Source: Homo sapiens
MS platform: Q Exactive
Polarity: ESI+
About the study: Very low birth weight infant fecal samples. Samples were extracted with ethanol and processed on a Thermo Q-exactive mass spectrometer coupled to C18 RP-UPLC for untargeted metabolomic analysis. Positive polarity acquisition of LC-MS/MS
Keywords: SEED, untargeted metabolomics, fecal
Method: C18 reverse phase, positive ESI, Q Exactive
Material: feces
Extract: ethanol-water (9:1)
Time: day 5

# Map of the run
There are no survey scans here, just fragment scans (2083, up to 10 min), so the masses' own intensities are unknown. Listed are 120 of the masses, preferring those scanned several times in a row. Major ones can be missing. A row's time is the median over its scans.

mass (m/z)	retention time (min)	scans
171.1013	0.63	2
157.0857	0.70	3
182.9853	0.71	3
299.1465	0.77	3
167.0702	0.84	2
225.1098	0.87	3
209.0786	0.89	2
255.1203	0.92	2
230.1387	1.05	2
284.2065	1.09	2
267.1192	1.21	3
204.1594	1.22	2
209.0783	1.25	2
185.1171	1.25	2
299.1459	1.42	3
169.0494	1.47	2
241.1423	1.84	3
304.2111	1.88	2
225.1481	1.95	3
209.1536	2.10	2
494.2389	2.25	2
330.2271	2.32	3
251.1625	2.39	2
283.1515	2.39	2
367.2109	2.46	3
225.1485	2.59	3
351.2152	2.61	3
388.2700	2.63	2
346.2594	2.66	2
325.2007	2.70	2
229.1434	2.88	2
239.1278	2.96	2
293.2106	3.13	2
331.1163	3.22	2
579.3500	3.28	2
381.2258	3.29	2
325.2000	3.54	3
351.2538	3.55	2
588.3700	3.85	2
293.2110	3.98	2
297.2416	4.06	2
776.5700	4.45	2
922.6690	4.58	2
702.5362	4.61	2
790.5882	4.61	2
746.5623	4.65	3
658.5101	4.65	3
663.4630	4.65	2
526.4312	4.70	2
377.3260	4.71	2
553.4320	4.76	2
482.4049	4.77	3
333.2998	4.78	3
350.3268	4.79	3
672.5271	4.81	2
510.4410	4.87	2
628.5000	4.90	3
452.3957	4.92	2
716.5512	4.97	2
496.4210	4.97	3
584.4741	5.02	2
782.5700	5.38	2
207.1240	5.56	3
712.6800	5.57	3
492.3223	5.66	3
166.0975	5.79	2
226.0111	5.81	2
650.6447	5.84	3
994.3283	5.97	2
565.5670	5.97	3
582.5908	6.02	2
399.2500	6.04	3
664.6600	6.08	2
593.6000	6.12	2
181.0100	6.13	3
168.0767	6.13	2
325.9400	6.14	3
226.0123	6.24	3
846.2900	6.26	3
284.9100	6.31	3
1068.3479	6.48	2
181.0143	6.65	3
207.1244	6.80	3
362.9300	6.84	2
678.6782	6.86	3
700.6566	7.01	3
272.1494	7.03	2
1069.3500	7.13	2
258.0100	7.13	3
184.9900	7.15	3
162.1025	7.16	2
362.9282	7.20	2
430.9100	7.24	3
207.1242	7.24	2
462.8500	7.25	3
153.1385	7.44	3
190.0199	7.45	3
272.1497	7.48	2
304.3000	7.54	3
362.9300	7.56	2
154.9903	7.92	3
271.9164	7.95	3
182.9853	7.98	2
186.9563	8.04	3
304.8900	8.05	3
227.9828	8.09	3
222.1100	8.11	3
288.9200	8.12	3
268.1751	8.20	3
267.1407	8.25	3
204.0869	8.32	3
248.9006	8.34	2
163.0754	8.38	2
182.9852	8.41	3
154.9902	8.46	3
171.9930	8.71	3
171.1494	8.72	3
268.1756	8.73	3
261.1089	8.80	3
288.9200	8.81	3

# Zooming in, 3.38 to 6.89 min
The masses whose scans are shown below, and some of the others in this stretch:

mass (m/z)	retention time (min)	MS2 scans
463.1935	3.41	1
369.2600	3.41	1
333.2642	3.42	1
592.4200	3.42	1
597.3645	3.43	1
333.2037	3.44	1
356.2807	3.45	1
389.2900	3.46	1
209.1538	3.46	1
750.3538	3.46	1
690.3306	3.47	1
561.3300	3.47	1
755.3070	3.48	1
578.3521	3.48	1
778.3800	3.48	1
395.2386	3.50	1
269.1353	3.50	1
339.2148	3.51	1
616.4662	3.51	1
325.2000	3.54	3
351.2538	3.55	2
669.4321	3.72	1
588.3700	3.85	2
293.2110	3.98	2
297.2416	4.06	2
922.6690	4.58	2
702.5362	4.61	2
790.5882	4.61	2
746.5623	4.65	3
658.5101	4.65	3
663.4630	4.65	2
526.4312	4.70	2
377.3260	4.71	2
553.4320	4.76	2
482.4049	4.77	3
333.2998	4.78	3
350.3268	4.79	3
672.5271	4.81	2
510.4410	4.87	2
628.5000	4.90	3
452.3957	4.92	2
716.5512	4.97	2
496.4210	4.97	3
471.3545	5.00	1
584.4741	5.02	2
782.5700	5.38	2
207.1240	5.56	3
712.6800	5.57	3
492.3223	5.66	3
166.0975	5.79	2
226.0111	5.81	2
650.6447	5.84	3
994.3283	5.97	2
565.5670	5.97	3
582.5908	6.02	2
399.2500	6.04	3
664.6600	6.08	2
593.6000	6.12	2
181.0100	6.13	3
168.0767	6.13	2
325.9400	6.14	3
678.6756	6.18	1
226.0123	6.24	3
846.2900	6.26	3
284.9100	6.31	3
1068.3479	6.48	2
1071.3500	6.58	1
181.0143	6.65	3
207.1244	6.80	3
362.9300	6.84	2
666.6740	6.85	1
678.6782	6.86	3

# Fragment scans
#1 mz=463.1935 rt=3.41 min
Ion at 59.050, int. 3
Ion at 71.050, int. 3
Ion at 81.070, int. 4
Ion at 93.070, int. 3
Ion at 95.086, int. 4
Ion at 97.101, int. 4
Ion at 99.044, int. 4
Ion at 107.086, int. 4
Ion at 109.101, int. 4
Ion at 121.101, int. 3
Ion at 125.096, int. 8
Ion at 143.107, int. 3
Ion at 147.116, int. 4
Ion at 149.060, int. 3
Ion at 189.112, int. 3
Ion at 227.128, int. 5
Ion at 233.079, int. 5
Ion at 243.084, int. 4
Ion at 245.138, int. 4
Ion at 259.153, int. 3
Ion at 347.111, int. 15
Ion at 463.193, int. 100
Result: Likely formula C22H32O9 ([M+Na]+, ion C22H32NaO9+). This scan alone may not settle the call.
Fragment ions:
m/z 463.193 precursor
m/z 347.111 C16H20NaO7+
m/z 259.153 C13H23O5+
m/z 245.138 C12H21O5+
m/z 243.084 C9H16NaO6+
m/z 233.079 C11H14NaO4+
m/z 227.128 C12H19O4+
m/z 189.112 C9H17O4+
m/z 149.060 C9H9O2+
m/z 147.116 C11H15+
m/z 143.107 C8H15O2+
m/z 125.096 C8H13O+
m/z 121.101 C9H13+
m/z 109.101 C8H13+
m/z 107.086 C8H11+
m/z 99.044 C5H7O2+
m/z 97.101 C7H13+
m/z 95.086 C7H11+
m/z 93.070 C7H9+
m/z 81.070 C6H9+
m/z 71.050 C4H7O+
m/z 59.050 C3H7O+

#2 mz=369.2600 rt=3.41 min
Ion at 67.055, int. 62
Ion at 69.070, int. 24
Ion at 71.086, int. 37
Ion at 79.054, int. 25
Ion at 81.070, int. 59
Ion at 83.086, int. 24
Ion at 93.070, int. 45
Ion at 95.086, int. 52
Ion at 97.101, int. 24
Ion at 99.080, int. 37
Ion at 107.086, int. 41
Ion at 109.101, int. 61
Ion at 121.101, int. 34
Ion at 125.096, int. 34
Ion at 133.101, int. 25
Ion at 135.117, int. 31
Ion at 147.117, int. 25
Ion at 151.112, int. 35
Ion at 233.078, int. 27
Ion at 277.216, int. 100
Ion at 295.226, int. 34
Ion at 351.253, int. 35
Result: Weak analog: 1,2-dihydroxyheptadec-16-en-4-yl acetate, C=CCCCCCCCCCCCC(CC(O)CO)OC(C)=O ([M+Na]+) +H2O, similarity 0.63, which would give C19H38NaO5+. Ranked ion formulas (unconfirmed): C19H38NaO5+ 0.11. Low-mass fragments fit 151.112 C10H15O+, 147.117 C11H15+, 135.117 C10H15+, 133.101 C10H13+, 125.096 C8H13O+, 121.101 C9H13+, 109.101 C8H13+, 107.086 C8H11+, 99.080 C6H11O+, 97.101 C7H13+, 95.086 C7H11+, 93.070 C7H9+, 83.086 C6H11+, 81.070 C6H9+, 79.054 C6H7+, 71.086 C5H11+, 69.070 C5H9+, 67.055 C5H7+.

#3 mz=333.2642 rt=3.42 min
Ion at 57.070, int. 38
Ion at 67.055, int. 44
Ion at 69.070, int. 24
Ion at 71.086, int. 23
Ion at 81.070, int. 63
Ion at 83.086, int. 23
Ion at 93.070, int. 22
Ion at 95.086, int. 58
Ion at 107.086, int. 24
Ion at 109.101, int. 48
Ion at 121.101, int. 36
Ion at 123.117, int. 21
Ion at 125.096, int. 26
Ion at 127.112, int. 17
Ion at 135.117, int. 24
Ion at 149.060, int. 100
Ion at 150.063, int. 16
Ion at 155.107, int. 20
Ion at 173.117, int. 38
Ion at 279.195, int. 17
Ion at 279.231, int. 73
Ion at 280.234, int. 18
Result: The ion is C18H37O5+. Class: Fatty Acyls.
Fragment ions:
m/z 279.231 C18H31O2+
m/z 173.117 C9H17O3+
m/z 155.107 C9H15O2+
m/z 135.117 C10H15+
m/z 127.112 C8H15O+
m/z 125.096 C8H13O+
m/z 123.117 C9H15+
m/z 121.101 C9H13+
m/z 109.101 C8H13+
m/z 107.086 C8H11+
m/z 95.086 C7H11+
m/z 93.070 C7H9+
m/z 83.086 C6H11+
m/z 81.070 C6H9+
m/z 71.086 C5H11+
m/z 69.070 C5H9+
m/z 67.055 C5H7+
m/z 57.070 C4H9+

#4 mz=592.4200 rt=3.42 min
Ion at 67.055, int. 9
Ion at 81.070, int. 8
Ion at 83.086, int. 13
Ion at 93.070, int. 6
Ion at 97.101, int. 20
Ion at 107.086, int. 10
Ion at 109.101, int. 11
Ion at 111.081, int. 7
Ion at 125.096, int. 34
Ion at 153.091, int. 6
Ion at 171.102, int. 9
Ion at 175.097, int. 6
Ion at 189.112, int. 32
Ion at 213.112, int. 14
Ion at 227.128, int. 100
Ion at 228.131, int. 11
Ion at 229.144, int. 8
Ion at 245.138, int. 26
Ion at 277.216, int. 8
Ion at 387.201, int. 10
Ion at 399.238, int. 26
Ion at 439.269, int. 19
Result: Ranked ion formulas (unconfirmed): C34H58NO7+ 0.86. Under C34H58NO7+: fragment formulas: 439.269 C24H39O7+, 399.238 C21H35O7+, 277.216 C18H29O2+, 245.138 C12H21O5+, 229.144 C12H21O4+, 227.128 C12H19O4+, 213.112 C11H17O4+, 189.112 C9H17O4+, 175.097 C8H15O4+, 171.102 C9H15O3+, 153.091 C9H13O2+, 125.096 C8H13O+, 111.081 C7H11O+, 109.101 C8H13+, 107.086 C8H11+, 97.101 C7H13+, 93.070 C7H9+, 83.086 C6H11+, 81.070 C6H9+, 67.055 C5H7+.

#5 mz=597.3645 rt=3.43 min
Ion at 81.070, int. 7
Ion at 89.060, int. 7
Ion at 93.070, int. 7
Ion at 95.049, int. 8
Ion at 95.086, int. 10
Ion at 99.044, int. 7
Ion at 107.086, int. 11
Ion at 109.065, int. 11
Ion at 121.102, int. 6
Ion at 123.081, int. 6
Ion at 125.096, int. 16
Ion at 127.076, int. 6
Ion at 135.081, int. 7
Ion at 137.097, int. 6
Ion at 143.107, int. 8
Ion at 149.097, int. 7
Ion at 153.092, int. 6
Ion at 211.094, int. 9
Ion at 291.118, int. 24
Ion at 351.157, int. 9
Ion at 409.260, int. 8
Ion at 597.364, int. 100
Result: Best ion formula, uncertain: C32H53O10+. Another ion of the same compound would help confirm this.
Fragment ions:
m/z 597.364 precursor
m/z 409.260 C23H37O6+
m/z 291.118 C23H15+
m/z 153.092 C9H13O2+
m/z 149.097 C10H13O+
m/z 143.107 C8H15O2+
m/z 137.097 C9H13O+
m/z 135.081 C9H11O+
m/z 127.076 C7H11O2+
m/z 125.096 C8H13O+
m/z 123.081 C8H11O+
m/z 121.102 C9H13+
m/z 109.065 C7H9O+
m/z 107.086 C8H11+
m/z 99.044 C5H7O2+
m/z 95.086 C7H11+
m/z 95.049 C6H7O+
m/z 93.070 C7H9+
m/z 89.060 C4H9O2+
m/z 81.070 C6H9+

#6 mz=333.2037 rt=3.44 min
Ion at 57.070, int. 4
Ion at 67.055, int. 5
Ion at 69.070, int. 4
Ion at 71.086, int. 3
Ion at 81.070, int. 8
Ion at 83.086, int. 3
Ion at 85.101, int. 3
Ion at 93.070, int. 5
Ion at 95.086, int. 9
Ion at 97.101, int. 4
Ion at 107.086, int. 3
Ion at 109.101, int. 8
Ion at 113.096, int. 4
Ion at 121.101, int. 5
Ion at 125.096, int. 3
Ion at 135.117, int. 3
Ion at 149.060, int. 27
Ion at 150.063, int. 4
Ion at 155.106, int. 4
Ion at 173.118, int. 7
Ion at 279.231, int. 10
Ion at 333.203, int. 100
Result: Best ion formula, uncertain: C18H30NaO4+.
Fragment ions:
m/z 333.203 precursor
m/z 173.118 C9H17O3+
m/z 155.106 C9H15O2+
m/z 149.060 C9H9O2+
m/z 135.117 C10H15+
m/z 125.096 C8H13O+
m/z 121.101 C9H13+
m/z 113.096 C7H13O+
m/z 109.101 C8H13+
m/z 107.086 C8H11+
m/z 97.101 C7H13+
m/z 95.086 C7H11+
m/z 93.070 C7H9+
m/z 85.101 C6H13+
m/z 83.086 C6H11+
m/z 81.070 C6H9+
m/z 71.086 C5H11+
m/z 69.070 C5H9+
m/z 67.055 C5H7+
m/z 57.070 C4H9+

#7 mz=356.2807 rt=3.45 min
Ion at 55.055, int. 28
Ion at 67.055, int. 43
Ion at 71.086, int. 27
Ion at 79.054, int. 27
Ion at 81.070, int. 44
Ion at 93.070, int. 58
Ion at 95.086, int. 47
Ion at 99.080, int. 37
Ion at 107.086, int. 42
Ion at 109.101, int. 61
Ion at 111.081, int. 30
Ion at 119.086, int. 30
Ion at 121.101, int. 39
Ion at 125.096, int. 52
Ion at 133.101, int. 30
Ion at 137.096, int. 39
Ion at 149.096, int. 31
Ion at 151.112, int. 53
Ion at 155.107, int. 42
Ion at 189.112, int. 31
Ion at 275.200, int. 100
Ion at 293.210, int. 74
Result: Best ion formula, uncertain: C20H38NO4+. This scan alone may not settle the call.
Fragment ions:
m/z 293.210 C18H29O3+
m/z 275.200 C18H27O2+
m/z 189.112 C9H17O4+
m/z 155.107 C9H15O2+
m/z 151.112 C10H15O+
m/z 149.096 C10H13O+
m/z 137.096 C9H13O+
m/z 133.101 C10H13+
m/z 125.096 C8H13O+
m/z 121.101 C9H13+
m/z 119.086 C9H11+
m/z 111.081 C7H11O+
m/z 109.101 C8H13+
m/z 107.086 C8H11+
m/z 99.080 C6H11O+
m/z 95.086 C7H11+
m/z 93.070 C7H9+
m/z 81.070 C6H9+
m/z 79.054 C6H7+
m/z 71.086 C5H11+
m/z 67.055 C5H7+
m/z 55.055 C4H7+

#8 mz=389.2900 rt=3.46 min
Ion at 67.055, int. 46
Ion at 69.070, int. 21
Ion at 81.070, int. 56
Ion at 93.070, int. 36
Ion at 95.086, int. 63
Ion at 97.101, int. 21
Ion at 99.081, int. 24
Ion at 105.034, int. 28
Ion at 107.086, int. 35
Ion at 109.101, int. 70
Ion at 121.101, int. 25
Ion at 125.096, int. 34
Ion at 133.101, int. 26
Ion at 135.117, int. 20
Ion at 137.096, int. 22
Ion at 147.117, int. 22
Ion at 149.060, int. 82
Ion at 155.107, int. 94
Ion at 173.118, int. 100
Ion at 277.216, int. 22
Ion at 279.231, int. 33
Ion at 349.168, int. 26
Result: Likely formula C21H40O6 ([M+H]+, ion C21H41O6+). This scan alone may not settle the call.
Fragment ions:
m/z 279.231 C18H31O2+
m/z 277.216 C18H29O2+
m/z 173.118 C9H17O3+
m/z 155.107 C9H15O2+
m/z 149.060 C9H9O2+
m/z 147.117 C11H15+
m/z 137.096 C9H13O+
m/z 135.117 C10H15+
m/z 133.101 C10H13+
m/z 125.096 C8H13O+
m/z 121.101 C9H13+
m/z 109.101 C8H13+
m/z 107.086 C8H11+
m/z 105.034 C7H5O+
m/z 99.081 C6H11O+
m/z 97.101 C7H13+
m/z 95.086 C7H11+
m/z 93.070 C7H9+
m/z 81.070 C6H9+
m/z 69.070 C5H9+
m/z 67.055 C5H7+

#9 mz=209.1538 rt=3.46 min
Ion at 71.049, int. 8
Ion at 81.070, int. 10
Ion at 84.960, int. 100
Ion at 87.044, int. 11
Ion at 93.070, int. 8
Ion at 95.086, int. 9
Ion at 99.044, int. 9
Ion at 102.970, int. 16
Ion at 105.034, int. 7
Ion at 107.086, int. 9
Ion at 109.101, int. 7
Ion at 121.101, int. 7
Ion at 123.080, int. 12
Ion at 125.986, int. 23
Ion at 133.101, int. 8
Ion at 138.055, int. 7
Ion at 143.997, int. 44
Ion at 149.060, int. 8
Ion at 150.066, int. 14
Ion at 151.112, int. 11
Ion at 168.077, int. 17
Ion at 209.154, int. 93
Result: Likely formula C13H20O2 ([M+H]+, ion C13H21O2+). Some main peaks are unassigned, so the spectrum may be mixed.

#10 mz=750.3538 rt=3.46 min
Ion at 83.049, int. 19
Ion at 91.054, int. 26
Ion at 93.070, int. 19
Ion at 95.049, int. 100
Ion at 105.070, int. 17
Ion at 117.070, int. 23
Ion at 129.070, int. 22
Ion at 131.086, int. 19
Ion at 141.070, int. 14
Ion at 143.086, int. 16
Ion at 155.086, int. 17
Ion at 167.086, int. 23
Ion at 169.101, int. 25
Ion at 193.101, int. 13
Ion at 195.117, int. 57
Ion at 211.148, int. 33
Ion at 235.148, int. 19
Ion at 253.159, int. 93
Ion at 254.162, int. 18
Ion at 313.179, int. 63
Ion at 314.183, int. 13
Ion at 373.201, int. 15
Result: Likely formula C34H52O17 ([M+NH4]+, ion C34H56NO17+).
Fragment ions:
m/z 373.201 C22H29O5+
m/z 313.179 C20H25O3+
m/z 253.159 C18H21O+
m/z 235.148 C18H19+
m/z 211.148 C16H19+
m/z 195.117 C15H15+
m/z 193.101 C15H13+
m/z 169.101 C13H13+
m/z 167.086 C13H11+
m/z 155.086 C12H11+
m/z 143.086 C11H11+
m/z 141.070 C11H9+
m/z 131.086 C10H11+
m/z 129.070 C10H9+
m/z 117.070 C9H9+
m/z 105.070 C8H9+
m/z 95.049 C6H7O+
m/z 93.070 C7H9+
m/z 91.054 C7H7+
m/z 83.049 C5H7O+

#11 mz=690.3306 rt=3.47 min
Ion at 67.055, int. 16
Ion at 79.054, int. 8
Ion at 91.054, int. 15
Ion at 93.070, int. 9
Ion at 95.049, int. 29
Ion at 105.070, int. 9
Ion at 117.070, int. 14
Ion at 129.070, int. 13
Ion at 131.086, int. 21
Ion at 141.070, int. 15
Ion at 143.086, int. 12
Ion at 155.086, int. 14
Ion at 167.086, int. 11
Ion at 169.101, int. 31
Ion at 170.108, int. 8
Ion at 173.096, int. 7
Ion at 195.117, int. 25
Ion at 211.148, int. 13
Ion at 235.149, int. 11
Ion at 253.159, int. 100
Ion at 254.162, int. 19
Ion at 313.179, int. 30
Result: Likely formula C32H48O15 ([M+NH4]+, ion C32H52NO15+).
Fragment ions:
m/z 313.179 C20H25O3+
m/z 253.159 C18H21O+
m/z 235.149 C18H19+
m/z 211.148 C16H19+
m/z 195.117 C15H15+
m/z 173.096 C12H13O+
m/z 169.101 C13H13+
m/z 167.086 C13H11+
m/z 155.086 C12H11+
m/z 143.086 C11H11+
m/z 141.070 C11H9+
m/z 131.086 C10H11+
m/z 129.070 C10H9+
m/z 117.070 C9H9+
m/z 105.070 C8H9+
m/z 95.049 C6H7O+
m/z 93.070 C7H9+
m/z 91.054 C7H7+
m/z 79.054 C6H7+
m/z 67.055 C5H7+

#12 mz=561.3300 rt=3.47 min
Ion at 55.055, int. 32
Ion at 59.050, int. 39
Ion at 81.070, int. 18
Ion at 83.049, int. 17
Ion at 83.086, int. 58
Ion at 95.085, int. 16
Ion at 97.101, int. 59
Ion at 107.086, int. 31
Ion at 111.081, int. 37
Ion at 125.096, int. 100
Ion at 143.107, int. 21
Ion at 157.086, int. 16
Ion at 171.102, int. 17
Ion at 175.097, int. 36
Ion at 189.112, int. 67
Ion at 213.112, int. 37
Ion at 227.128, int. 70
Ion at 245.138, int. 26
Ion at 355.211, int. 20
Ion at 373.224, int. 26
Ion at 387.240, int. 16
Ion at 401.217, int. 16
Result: Best ion formula, uncertain: C28H49O11+.
Fragment ions:
m/z 401.217 C20H33O8+
m/z 387.240 C20H35O7+
m/z 373.224 C19H33O7+
m/z 355.211 C19H31O6+
m/z 245.138 C12H21O5+
m/z 227.128 C12H19O4+
m/z 213.112 C11H17O4+
m/z 189.112 C9H17O4+
m/z 175.097 C8H15O4+
m/z 171.102 C9H15O3+
m/z 157.086 C8H13O3+
m/z 143.107 C8H15O2+
m/z 125.096 C8H13O+
m/z 111.081 C7H11O+
m/z 107.086 C8H11+
m/z 97.101 C7H13+
m/z 95.085 C7H11+
m/z 83.086 C6H11+
m/z 83.049 C5H7O+
m/z 81.070 C6H9+
m/z 59.050 C3H7O+
m/z 55.055 C4H7+

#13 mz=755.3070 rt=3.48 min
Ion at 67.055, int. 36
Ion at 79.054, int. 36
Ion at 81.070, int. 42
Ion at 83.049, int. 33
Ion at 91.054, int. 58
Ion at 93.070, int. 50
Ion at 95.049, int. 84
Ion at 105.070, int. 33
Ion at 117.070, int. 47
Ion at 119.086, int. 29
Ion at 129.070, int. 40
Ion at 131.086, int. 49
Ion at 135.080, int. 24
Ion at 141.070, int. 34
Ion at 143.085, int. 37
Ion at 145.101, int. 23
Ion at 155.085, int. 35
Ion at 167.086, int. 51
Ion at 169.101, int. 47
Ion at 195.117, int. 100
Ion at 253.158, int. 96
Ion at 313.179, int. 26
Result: Elutes with scan 10, and together they fit one molecule, C34H52O17, as [M+NH4]+ there and [M+Na]+ here. So this ion is probably C34H52NaO17+.
Fragment ions:
m/z 313.179 C20H25O3+
m/z 253.158 C18H21O+
m/z 195.117 C15H15+
m/z 169.101 C13H13+
m/z 167.086 C13H11+
m/z 155.085 C12H11+
m/z 145.101 C11H13+
m/z 143.085 C11H11+
m/z 141.070 C11H9+
m/z 135.080 C9H11O+
m/z 131.086 C10H11+
m/z 129.070 C10H9+
m/z 119.086 C9H11+
m/z 117.070 C9H9+
m/z 105.070 C8H9+
m/z 95.049 C6H7O+
m/z 93.070 C7H9+
m/z 91.054 C7H7+
m/z 83.049 C5H7O+
m/z 81.070 C6H9+
m/z 79.054 C6H7+
m/z 67.055 C5H7+

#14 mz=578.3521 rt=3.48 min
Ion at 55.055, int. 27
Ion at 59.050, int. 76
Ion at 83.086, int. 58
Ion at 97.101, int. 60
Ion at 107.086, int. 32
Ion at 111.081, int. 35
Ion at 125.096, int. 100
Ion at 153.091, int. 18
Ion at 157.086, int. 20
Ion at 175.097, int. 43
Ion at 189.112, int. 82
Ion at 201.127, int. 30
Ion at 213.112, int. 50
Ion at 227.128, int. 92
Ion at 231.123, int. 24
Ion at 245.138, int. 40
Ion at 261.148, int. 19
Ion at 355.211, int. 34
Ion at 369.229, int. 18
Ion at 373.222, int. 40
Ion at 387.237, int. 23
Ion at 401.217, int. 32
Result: Best ion formula, uncertain: C28H52NO11+.
Fragment ions:
m/z 401.217 C20H33O8+
m/z 387.237 C20H35O7+
m/z 373.222 C19H33O7+
m/z 369.229 C20H33O6+
m/z 355.211 C19H31O6+
m/z 261.148 C16H21O3+
m/z 245.138 C12H21O5+
m/z 231.123 C11H19O5+
m/z 227.128 C12H19O4+
m/z 213.112 C11H17O4+
m/z 201.127 C14H17O+
m/z 189.112 C9H17O4+
m/z 175.097 C8H15O4+
m/z 157.086 C8H13O3+
m/z 153.091 C9H13O2+
m/z 125.096 C8H13O+
m/z 111.081 C7H11O+
m/z 107.086 C8H11+
m/z 97.101 C7H13+
m/z 83.086 C6H11+
m/z 59.050 C3H7O+
m/z 55.055 C4H7+

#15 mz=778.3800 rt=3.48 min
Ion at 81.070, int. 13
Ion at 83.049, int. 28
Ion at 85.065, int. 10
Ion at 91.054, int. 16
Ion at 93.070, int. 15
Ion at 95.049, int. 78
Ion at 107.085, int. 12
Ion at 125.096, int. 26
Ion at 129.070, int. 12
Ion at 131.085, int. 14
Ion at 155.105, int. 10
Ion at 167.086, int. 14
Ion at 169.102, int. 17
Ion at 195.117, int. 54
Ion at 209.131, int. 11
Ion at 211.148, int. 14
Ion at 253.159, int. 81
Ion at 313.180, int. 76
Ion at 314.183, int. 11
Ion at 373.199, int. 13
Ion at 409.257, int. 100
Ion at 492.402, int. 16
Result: Low-mass fragments fit 169.102 C13H13+, 131.085 C10H11+, 129.070 C10H9+, 125.096 C8H13O+, 107.085 C8H11+, 93.070 C7H9+, 91.054 C7H7+, 85.065 C5H9O+, 83.049 C5H7O+, 81.070 C6H9+. Possible markers: 91.054 (benzyl or tropylium).

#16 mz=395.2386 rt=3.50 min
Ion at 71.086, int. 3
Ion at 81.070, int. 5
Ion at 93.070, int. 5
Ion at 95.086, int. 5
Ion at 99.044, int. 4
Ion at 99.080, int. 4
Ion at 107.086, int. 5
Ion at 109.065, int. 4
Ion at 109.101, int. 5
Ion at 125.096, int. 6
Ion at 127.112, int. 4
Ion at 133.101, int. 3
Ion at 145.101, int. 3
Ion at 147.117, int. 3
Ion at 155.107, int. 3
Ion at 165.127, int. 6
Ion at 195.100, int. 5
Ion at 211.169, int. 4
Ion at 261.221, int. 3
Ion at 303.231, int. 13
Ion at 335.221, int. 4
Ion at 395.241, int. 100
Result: Low-mass fragments fit 155.107 C9H15O2+, 147.117 C11H15+, 145.101 C11H13+, 133.101 C10H13+, 125.096 C8H13O+, 109.101 C8H13+, 109.065 C7H9O+, 107.086 C8H11+, 99.044 C5H7O2+, 95.086 C7H11+, 93.070 C7H9+, 81.070 C6H9+, 71.086 C5H11+.

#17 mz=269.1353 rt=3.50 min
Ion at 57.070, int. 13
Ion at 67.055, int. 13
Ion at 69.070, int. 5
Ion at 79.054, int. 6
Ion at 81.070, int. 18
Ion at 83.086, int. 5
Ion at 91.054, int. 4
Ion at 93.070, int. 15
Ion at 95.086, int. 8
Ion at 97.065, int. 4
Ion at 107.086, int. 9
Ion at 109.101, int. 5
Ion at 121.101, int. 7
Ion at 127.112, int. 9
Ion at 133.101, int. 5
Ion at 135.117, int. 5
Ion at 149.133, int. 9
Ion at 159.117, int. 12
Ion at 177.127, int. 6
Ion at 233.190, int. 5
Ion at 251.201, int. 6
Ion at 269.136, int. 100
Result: Best ion formula, uncertain: C12H22NaO5+.
Fragment ions:
m/z 269.136 precursor
m/z 177.127 C12H17O+
m/z 149.133 C11H17+
m/z 135.117 C10H15+
m/z 133.101 C10H13+
m/z 127.112 C8H15O+
m/z 121.101 C9H13+
m/z 109.101 C8H13+
m/z 107.086 C8H11+
m/z 97.065 C6H9O+
m/z 95.086 C7H11+
m/z 93.070 C7H9+
m/z 91.054 C7H7+
m/z 83.086 C6H11+
m/z 81.070 C6H9+
m/z 79.054 C6H7+
m/z 69.070 C5H9+
m/z 67.055 C5H7+
m/z 57.070 C4H9+

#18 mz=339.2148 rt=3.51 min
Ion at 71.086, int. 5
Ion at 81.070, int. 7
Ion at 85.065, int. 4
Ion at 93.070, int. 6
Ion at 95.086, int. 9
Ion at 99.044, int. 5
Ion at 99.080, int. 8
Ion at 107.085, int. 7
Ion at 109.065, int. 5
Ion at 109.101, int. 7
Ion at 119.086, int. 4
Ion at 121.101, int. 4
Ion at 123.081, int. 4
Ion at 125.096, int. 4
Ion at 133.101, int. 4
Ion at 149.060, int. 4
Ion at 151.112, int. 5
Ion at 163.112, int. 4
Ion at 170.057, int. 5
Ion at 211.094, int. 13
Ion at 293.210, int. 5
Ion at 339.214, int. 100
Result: Ranked ion formulas (unconfirmed): C17H32NaO5+ 0.09. Losses from the precursor: CH2O2 to 293.210. Low-mass fragments fit 163.112 C11H15O+, 151.112 C10H15O+, 133.101 C10H13+, 123.081 C8H11O+, 121.101 C9H13+, 119.086 C9H11+, 109.101 C8H13+, 109.065 C7H9O+, 107.085 C8H11+, 99.080 C6H11O+, 95.086 C7H11+, 93.070 C7H9+, 85.065 C5H9O+, 81.070 C6H9+, 71.086 C5H11+.

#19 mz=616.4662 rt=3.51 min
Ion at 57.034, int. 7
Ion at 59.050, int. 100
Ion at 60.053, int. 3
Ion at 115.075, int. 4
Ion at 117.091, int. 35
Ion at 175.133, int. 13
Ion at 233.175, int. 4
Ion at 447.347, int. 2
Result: [M+NH4]+ of C30H62O11, probably PPG (10), CC(O)COC(C)COC(C)COC(C)COC(C)COC(C)COC(C)COC(C)COC(C)COC(C)CO. Class: Organooxygen compounds.
Possible structures for C30H62O11 [M+NH4]+ (probability):
PPG (10), CC(O)COC(C)COC(C)COC(C)COC(C)COC(C)COC(C)COC(C)COC(C)COC(C)CO 81%
CC(O)COC(C)COC(C)COC(C)COC(C)COCC(C)OCC(C)OCC(C)OCC(C)OCC(C)O 6%
none of these 13%
Fragment ions:
m/z 233.175 C12H25O4+
m/z 175.133 C9H19O3+
m/z 117.091 C6H13O2+
m/z 115.075 C6H11O2+
m/z 59.050 C3H7O+
m/z 57.034 C3H5O+

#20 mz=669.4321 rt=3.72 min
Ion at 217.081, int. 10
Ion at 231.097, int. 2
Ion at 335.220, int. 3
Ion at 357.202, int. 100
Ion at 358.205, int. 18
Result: Ranked ion formulas (unconfirmed): C35H61N2O10+ 0.26.

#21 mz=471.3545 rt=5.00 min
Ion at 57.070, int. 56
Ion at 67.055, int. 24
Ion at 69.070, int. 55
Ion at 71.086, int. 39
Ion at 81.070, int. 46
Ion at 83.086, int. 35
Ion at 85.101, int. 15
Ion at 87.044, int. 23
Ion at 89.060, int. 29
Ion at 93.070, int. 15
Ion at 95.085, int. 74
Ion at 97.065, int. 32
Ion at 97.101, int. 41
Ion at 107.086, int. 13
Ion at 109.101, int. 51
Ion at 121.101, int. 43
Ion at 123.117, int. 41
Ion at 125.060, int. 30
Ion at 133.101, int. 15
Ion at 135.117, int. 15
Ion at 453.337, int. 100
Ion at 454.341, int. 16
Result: Best ion formula, uncertain: C24H47N4O5+. This spectrum alone may not be enough to confirm it.
Possible structures for C24H46N4O5 [M+H]+ (probability):
NCCCCCCNC(=O)CCCCC(=O)NCCCCCCNC(=O)CCCCC(=O)O 33%
none of these 67%
Fragment ions:
m/z 135.117 C10H15+
m/z 133.101 C10H13+
m/z 125.060 C7H9O2+
m/z 123.117 C9H15+
m/z 121.101 C9H13+
m/z 109.101 C8H13+
m/z 107.086 C8H11+
m/z 97.101 C7H13+
m/z 97.065 C6H9O+
m/z 95.085 C7H11+
m/z 93.070 C7H9+
m/z 87.044 C4H7O2+
m/z 85.101 C6H13+
m/z 83.086 C6H11+
m/z 81.070 C6H9+
m/z 71.086 C5H11+
m/z 69.070 C5H9+
m/z 67.055 C5H7+
m/z 57.070 C4H9+

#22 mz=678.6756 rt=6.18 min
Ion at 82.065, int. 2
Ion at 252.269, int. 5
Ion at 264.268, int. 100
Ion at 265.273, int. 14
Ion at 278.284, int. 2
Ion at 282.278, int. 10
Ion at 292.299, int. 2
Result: [M+H]+ of Cer 18:1;O2/26:0, C44H87NO3 (rule-based lipid annotation).
Fragment ions:
m/z 282.278 C18H36NO+
m/z 264.268 C18H34N+
m/z 252.269 C17H34N+

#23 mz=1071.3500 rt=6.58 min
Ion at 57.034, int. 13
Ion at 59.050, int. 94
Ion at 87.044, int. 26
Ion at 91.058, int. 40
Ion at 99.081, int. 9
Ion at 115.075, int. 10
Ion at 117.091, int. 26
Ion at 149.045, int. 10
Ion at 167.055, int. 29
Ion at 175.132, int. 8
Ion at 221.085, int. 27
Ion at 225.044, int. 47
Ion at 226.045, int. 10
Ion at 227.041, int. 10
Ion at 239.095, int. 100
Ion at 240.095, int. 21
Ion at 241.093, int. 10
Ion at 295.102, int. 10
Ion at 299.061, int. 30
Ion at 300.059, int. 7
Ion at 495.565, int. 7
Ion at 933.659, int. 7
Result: Low-mass fragments fit 99.081 C6H11O+, 87.044 C4H7O2+, 59.050 C3H7O+, 57.034 C3H5O+.

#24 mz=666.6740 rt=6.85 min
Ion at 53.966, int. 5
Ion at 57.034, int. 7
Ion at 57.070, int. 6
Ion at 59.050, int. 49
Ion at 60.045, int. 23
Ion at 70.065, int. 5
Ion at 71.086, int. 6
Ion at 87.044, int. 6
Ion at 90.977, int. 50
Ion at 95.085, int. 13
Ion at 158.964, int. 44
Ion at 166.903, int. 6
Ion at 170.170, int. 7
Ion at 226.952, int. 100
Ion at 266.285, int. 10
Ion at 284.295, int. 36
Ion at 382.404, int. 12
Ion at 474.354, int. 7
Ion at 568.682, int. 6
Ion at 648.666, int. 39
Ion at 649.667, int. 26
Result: Best ion formula, uncertain: C43H88NO3+.

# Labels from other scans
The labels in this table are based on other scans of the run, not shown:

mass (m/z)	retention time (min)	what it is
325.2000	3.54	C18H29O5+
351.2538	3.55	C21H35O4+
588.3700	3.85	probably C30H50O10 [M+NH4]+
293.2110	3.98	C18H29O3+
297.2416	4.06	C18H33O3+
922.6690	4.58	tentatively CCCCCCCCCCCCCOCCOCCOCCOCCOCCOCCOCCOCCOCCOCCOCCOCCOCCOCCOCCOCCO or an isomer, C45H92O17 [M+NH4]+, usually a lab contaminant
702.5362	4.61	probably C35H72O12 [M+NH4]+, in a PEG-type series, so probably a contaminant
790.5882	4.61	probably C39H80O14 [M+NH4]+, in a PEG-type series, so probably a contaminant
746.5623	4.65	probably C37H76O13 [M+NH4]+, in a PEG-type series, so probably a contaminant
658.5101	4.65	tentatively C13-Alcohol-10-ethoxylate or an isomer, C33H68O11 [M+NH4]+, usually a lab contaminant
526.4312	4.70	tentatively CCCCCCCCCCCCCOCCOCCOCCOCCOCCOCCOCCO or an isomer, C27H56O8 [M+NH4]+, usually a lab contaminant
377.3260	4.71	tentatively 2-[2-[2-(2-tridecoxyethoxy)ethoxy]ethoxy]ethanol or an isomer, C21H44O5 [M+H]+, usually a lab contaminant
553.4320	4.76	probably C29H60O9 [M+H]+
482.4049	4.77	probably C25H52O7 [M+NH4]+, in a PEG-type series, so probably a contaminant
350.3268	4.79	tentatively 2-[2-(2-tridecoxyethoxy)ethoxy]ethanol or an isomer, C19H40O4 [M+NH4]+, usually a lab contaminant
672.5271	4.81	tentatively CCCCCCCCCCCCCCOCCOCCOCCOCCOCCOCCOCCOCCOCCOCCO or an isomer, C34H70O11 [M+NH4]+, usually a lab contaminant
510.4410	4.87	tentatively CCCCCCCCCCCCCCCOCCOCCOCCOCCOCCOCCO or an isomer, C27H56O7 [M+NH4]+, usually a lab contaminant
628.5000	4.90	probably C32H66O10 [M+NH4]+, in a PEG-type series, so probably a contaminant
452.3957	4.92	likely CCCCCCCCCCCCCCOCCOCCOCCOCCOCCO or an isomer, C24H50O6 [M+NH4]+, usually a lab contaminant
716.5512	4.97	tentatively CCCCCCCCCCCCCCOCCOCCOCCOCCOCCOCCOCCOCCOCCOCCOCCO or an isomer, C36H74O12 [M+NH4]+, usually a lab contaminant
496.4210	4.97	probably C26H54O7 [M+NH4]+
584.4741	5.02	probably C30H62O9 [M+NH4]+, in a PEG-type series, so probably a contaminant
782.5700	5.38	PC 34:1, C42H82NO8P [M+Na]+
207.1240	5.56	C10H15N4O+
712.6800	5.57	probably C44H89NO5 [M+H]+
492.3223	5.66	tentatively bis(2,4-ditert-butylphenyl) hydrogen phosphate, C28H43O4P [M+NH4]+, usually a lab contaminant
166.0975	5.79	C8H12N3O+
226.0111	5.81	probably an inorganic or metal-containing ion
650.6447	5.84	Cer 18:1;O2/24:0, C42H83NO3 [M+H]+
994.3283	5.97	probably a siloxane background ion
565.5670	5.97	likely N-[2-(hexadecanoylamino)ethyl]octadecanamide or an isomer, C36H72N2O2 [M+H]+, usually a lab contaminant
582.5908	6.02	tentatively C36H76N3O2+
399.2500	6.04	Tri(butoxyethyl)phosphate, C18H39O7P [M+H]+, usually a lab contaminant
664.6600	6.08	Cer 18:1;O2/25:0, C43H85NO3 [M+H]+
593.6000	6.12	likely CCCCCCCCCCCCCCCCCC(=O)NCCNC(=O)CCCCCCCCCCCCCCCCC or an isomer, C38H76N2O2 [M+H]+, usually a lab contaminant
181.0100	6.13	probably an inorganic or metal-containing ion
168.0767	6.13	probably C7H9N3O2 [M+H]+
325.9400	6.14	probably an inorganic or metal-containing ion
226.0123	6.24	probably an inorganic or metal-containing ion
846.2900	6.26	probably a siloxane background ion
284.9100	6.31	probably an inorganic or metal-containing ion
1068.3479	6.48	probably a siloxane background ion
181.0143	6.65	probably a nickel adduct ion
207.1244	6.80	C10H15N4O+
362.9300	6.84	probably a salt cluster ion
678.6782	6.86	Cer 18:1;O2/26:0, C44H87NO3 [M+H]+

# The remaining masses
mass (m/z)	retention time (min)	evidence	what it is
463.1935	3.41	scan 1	probably C22H32O9 [M+Na]+
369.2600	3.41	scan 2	not assigned
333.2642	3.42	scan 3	C18H37O5+
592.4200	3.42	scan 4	not assigned
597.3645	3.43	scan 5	tentatively C32H53O10+
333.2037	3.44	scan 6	tentatively C18H30NaO4+
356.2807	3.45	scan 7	tentatively C20H38NO4+
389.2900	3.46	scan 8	probably C21H40O6 [M+H]+
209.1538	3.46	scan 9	probably C13H20O2 [M+H]+ (the spectrum may be mixed)
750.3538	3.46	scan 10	probably C34H52O17 [M+NH4]+
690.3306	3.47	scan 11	probably C32H48O15 [M+NH4]+
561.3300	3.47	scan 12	tentatively C28H49O11+
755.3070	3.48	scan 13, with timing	probably [M+Na]+ of the molecule that gives 750.3538 (C34H52O17)
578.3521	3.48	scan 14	tentatively C28H52NO11+
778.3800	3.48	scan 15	not assigned
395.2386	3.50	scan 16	not assigned
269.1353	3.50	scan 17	tentatively C12H22NaO5+
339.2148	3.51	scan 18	not assigned
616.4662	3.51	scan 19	likely PPG (10), C30H62O11 [M+NH4]+, usually a lab contaminant
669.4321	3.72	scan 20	not assigned
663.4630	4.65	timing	probably [M+Na]+ of the molecule that gives 658.5101 (tentatively C13-Alcohol-10-ethoxylate or an isomer), usually a lab contaminant
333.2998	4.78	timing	probably [M+H]+ of the molecule that gives 350.3268 (tentatively 2-[2-(2-tridecoxyethoxy)ethoxy]ethanol or an isomer), usually a lab contaminant
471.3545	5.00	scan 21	tentatively C24H47N4O5+
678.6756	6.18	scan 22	Cer 18:1;O2/26:0, C44H87NO3 [M+H]+
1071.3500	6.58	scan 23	not assigned
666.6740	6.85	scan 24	tentatively C43H88NO3+

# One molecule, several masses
- At 3.46 min, 2 masses probably come from one molecule, C34H52O17: 750.3538 [M+NH4]+ and 755.3070 [M+Na]+.
- At 4.65 min, 2 masses probably come from one molecule, tentatively C13-Alcohol-10-ethoxylate or an isomer (C33H68O11), usually a lab contaminant: 658.5101 [M+NH4]+ and 663.4630 [M+Na]+.
- At 4.79 min, 2 masses probably come from one molecule, tentatively 2-[2-(2-tridecoxyethoxy)ethoxy]ethanol or an isomer (C19H40O4), usually a lab contaminant: 350.3268 [M+NH4]+ and 333.2998 [M+H]+.